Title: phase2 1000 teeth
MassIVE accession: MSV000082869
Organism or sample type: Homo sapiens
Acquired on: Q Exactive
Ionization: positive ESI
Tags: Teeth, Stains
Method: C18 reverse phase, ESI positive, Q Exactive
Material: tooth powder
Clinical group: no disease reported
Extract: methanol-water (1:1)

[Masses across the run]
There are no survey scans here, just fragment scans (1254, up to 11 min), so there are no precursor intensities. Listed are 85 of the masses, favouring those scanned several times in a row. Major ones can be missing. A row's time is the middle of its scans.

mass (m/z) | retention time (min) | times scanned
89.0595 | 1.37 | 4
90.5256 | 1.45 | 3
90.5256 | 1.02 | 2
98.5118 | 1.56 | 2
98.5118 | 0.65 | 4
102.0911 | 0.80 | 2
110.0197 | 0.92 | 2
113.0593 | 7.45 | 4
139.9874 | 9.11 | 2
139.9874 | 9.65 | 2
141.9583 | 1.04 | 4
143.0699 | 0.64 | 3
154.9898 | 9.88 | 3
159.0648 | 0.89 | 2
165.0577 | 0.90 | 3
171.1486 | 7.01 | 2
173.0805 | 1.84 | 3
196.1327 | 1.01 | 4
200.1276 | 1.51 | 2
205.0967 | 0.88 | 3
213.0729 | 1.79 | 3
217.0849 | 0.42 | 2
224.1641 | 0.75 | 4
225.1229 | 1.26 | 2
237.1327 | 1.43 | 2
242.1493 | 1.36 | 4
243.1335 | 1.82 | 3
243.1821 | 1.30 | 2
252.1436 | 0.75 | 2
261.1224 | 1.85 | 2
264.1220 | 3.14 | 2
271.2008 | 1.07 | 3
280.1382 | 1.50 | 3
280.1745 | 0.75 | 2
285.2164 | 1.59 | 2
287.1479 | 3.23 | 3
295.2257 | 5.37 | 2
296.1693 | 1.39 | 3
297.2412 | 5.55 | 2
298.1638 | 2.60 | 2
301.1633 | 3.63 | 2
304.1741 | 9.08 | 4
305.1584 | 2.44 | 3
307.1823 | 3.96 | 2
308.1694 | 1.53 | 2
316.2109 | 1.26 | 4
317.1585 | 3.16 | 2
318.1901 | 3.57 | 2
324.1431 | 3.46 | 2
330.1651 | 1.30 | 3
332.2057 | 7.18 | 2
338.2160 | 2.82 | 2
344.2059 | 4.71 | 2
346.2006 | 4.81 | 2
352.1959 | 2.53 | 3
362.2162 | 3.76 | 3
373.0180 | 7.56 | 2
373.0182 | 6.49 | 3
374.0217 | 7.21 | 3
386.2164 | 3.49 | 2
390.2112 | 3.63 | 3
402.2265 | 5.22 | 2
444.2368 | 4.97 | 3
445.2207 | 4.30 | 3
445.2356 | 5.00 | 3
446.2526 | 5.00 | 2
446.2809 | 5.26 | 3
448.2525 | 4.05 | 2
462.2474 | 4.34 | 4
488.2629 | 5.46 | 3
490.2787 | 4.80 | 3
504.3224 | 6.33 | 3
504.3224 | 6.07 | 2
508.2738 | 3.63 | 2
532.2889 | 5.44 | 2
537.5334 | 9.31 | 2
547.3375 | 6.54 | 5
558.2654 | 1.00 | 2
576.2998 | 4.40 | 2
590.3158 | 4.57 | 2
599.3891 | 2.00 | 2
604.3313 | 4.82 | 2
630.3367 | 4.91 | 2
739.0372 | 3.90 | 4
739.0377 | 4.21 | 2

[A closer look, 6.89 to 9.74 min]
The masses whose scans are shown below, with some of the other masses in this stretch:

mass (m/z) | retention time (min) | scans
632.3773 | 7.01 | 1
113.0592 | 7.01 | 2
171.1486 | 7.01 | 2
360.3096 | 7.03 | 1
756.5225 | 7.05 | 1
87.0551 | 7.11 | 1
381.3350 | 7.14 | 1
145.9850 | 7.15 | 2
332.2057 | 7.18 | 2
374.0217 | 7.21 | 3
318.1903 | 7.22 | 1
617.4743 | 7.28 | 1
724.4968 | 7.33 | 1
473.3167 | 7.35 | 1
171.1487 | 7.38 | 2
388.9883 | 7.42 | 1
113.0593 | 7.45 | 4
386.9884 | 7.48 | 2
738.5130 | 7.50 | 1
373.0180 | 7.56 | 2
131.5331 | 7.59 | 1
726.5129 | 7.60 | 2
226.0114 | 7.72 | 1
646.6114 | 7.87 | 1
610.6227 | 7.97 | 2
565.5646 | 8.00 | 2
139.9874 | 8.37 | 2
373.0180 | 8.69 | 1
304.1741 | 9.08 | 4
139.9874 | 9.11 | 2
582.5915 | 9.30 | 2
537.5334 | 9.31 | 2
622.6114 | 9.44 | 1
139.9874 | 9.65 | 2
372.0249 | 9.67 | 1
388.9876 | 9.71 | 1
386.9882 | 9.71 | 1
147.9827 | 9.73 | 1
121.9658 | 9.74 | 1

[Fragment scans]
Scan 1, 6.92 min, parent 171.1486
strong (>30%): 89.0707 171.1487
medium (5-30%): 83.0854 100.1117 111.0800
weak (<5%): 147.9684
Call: Ion C9H19N2O+, likely [M+H]+ of C9H18N2O; structure open.
Candidates for C9H18N2O [M+H]+, with the chance of each:
  1-Cyclohexyl-3-ethylurea, CCNC(=O)NC1CCCCC1, p=0.23
  2-amino-N-cyclohexylpropanamide, CC(N)C(=O)NC1CCCCC1, p=0.07
  other, p=0.70
Peaks:
  83.0854 = C6H11+
  89.0707 = C3H9N2O+
  100.1117 = C6H14N+
  111.0800 = C7H11O+
  171.1487 = C9H19N2O+ (precursor)

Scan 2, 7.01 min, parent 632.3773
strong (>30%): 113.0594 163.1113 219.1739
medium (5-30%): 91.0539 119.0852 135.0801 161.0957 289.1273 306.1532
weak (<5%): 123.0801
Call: Best ion formula, uncertain: C35H54NO9+.
Peaks:
  91.0539 = C7H7+
  113.0594 = C6H9O2+
  119.0852 = C9H11+
  123.0801 = C8H11O+
  135.0801 = C9H11O+
  161.0957 = C11H13O+
  163.1113 = C11H15O+
  219.1739 = C15H23O+
  289.1273 = C13H21O7+
  306.1532 = C13H24NO7+

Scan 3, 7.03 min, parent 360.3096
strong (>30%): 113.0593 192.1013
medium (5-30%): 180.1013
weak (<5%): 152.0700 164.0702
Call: Precursor ion composition C20H42NO4+; no structure assigned.
Peaks:
  113.0593 = C6H9O2+

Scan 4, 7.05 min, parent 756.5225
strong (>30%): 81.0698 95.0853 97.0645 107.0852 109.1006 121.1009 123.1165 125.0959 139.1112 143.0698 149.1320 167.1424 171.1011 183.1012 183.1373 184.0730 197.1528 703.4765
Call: Formula candidates: C41H74NO11+, score 0.66. Under C41H74NO11+: assigned product ions: 703.4765 C41H67O9+, 197.1528 C12H21O2+, 183.1373 C11H19O2+, 183.1012 C10H15O3+, 171.1011 C9H15O3+, 167.1424 C11H19O+, 149.1320 C11H17+, 143.0698 C7H11O3+, 139.1112 C9H15O+, 125.0959 C8H13O+, 123.1165 C9H15+, 121.1009 C9H13+, 109.1006 C8H13+, 107.0852 C8H11+, 97.0645 C6H9O+, 95.0853 C7H11+, 81.0698 C6H9+. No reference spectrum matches.

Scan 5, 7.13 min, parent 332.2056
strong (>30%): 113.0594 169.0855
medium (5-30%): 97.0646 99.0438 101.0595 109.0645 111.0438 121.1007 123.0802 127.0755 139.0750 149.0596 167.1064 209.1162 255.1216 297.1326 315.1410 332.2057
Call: Ion C16H30NO6+, likely [M+NH4]+ of C16H26O6; structure open.
Peaks:
  97.0646 = C6H9O+
  99.0438 = C5H7O2+
  101.0595 = C5H9O2+
  109.0645 = C7H9O+
  111.0438 = C6H7O2+
  113.0594 = C6H9O2+
  121.1007 = C9H13+
  123.0802 = C8H11O+
  127.0755 = C7H11O2+
  139.0750 = C8H11O2+
  149.0596 = C9H9O2+
  167.1064 = C10H15O2+
  169.0855 = C9H13O3+
  255.1216 = C13H19O5+
  332.2057 = C16H30NO6+ (precursor)

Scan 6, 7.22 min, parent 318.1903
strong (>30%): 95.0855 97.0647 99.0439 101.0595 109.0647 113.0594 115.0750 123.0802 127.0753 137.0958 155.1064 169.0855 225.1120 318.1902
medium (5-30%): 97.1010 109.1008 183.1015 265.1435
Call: Ion C15H28NO6+, likely [M+NH4]+ of C15H24O6; structure open.
Peaks:
  95.0855 = C7H11+
  97.0647 = C6H9O+
  97.1010 = C7H13+
  99.0439 = C5H7O2+
  101.0595 = C5H9O2+
  109.0647 = C7H9O+
  109.1008 = C8H13+
  113.0594 = C6H9O2+
  115.0750 = C6H11O2+
  123.0802 = C8H11O+
  127.0753 = C7H11O2+
  137.0958 = C9H13O+
  155.1064 = C9H15O2+
  169.0855 = C9H13O3+
  183.1015 = C10H15O3+
  225.1120 = C12H17O4+
  265.1435 = C15H21O4+
  318.1902 = C15H28NO6+ (precursor)

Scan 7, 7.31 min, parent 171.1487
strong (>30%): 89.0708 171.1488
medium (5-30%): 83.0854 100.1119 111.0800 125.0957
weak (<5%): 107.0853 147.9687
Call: Ion C9H19N2O+, likely [M+H]+ of C9H18N2O; structure open.
Candidates for C9H18N2O [M+H]+, with the chance of each:
  1-Cyclohexyl-3-ethylurea, CCNC(=O)NC1CCCCC1, p=0.23
  2-amino-N-cyclohexylpropanamide, CC(N)C(=O)NC1CCCCC1, p=0.07
  other, p=0.70
Peaks:
  83.0854 = C6H11+
  89.0708 = C3H9N2O+
  100.1119 = C6H14N+
  107.0853 = C8H11+
  111.0800 = C7H11O+
  125.0957 = C8H13O+
  171.1488 = C9H19N2O+ (precursor)

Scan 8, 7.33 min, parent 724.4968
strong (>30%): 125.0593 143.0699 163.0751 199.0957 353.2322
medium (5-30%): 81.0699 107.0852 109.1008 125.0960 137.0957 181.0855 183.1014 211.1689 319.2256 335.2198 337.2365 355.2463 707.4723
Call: Composition C40H70NO10+; not identified further.
Peaks:
  81.0699 = C6H9+
  107.0852 = C8H11+
  109.1008 = C8H13+
  125.0593 = C7H9O2+
  125.0960 = C8H13O+
  137.0957 = C9H13O+
  143.0699 = C7H11O3+
  163.0751 = C10H11O2+
  181.0855 = C10H13O3+
  183.1014 = C10H15O3+
  199.0957 = C10H15O4+
  211.1689 = C13H23O2+
  319.2256 = C20H31O3+
  335.2198 = C20H31O4+
  337.2365 = C20H33O4+
  353.2322 = C20H33O5+
  355.2463 = C20H35O5+
  707.4723 = C40H67O10+

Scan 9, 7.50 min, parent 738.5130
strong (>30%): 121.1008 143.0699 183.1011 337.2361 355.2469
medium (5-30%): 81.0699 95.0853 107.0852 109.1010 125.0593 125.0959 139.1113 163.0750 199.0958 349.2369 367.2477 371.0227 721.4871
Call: Composition C41H72NO10+; not identified further.
Peaks:
  81.0699 = C6H9+
  95.0853 = C7H11+
  107.0852 = C8H11+
  109.1010 = C8H13+
  121.1008 = C9H13+
  125.0593 = C7H9O2+
  125.0959 = C8H13O+
  139.1113 = C9H15O+
  143.0699 = C7H11O3+
  163.0750 = C10H11O2+
  183.1011 = C10H15O3+
  199.0958 = C10H15O4+
  337.2361 = C20H33O4+
  349.2369 = C21H33O4+
  355.2469 = C20H35O5+
  367.2477 = C21H35O5+
  721.4871 = C41H69O10+

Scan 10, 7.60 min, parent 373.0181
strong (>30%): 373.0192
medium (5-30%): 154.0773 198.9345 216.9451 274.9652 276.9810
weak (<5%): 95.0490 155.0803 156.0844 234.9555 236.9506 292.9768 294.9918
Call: Likely inorganic or metal-containing ion.

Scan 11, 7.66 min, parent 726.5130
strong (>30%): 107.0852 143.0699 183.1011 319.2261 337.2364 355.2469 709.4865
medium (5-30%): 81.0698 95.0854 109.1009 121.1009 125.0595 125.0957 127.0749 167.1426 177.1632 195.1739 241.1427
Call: Composition C40H72NO10+; not identified further.
Peaks:
  81.0698 = C6H9+
  95.0854 = C7H11+
  107.0852 = C8H11+
  109.1009 = C8H13+
  121.1009 = C9H13+
  125.0595 = C7H9O2+
  125.0957 = C8H13O+
  127.0749 = C7H11O2+
  143.0699 = C7H11O3+
  167.1426 = C11H19O+
  177.1632 = C13H21+
  183.1011 = C10H15O3+
  195.1739 = C13H23O+
  241.1427 = C13H21O4+
  319.2261 = C20H31O3+
  337.2364 = C20H33O4+
  355.2469 = C20H35O5+
  709.4865 = C40H69O10+

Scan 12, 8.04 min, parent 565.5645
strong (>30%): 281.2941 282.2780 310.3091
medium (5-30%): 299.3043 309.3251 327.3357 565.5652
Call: Composition C36H73N2O2+; not identified further.
Peaks:
  281.2941 = C18H37N2+
  282.2780 = C18H36NO+
  299.3043 = C18H39N2O+
  309.3251 = C20H41N2+
  310.3091 = C20H40NO+
  327.3357 = C20H43N2O+
  565.5652 = C36H73N2O2+ (precursor)

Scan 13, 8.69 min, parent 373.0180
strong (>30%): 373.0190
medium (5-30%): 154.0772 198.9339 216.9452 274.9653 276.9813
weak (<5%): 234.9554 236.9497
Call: Likely inorganic or metal-containing ion.

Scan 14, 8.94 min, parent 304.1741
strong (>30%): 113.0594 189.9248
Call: Composition C14H26NO6+; not identified further. Class: Carboxylic acids and derivatives.
Peaks:
  113.0594 = C6H9O2+

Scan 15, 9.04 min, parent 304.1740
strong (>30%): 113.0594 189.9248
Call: Composition C14H26NO6+; not identified further.
Peaks:
  113.0594 = C6H9O2+

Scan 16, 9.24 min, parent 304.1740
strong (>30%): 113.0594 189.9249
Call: Composition C14H26NO6+; not identified further. Class: Carboxylic acids and derivatives.
Peaks:
  113.0594 = C6H9O2+

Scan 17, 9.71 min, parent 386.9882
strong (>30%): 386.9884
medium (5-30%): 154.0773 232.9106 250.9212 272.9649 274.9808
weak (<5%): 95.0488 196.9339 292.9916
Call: Likely inorganic or metal-containing ion.

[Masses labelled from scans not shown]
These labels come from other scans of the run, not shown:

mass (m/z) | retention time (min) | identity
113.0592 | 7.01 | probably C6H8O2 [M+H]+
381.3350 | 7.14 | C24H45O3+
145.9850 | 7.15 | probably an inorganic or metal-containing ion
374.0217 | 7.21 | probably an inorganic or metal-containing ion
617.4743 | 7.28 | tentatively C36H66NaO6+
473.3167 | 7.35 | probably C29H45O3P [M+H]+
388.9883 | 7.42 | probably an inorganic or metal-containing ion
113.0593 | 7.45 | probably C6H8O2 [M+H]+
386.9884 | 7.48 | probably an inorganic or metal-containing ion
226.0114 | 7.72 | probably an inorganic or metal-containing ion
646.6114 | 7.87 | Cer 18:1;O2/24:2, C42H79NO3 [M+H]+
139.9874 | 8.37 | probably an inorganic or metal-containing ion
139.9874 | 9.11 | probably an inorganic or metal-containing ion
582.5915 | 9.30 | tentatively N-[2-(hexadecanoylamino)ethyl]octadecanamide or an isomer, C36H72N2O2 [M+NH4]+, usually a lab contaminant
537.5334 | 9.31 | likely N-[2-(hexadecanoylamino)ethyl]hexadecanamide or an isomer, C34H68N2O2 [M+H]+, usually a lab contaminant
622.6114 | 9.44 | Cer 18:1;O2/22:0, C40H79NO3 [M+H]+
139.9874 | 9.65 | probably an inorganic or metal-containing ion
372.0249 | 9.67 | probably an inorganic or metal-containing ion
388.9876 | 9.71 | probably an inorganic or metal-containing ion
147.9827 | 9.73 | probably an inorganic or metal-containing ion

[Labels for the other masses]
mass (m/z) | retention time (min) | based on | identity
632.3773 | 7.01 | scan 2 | tentatively C35H54NO9+
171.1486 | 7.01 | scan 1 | probably C9H18N2O [M+H]+
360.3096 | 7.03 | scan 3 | C20H42NO4+
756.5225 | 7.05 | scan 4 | no label
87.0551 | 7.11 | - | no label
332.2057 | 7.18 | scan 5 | probably C16H26O6 [M+NH4]+
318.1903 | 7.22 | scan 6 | probably C15H24O6 [M+NH4]+
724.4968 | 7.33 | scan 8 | C40H70NO10+
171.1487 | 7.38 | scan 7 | probably C9H18N2O [M+H]+
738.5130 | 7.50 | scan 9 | C41H72NO10+
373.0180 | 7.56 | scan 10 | probably an inorganic or metal-containing ion
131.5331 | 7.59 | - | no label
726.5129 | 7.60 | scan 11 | C40H72NO10+
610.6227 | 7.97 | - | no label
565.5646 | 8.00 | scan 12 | C36H73N2O2+
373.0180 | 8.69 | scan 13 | probably an inorganic or metal-containing ion
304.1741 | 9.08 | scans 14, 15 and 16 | C14H26NO6+
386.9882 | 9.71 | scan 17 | probably an inorganic or metal-containing ion
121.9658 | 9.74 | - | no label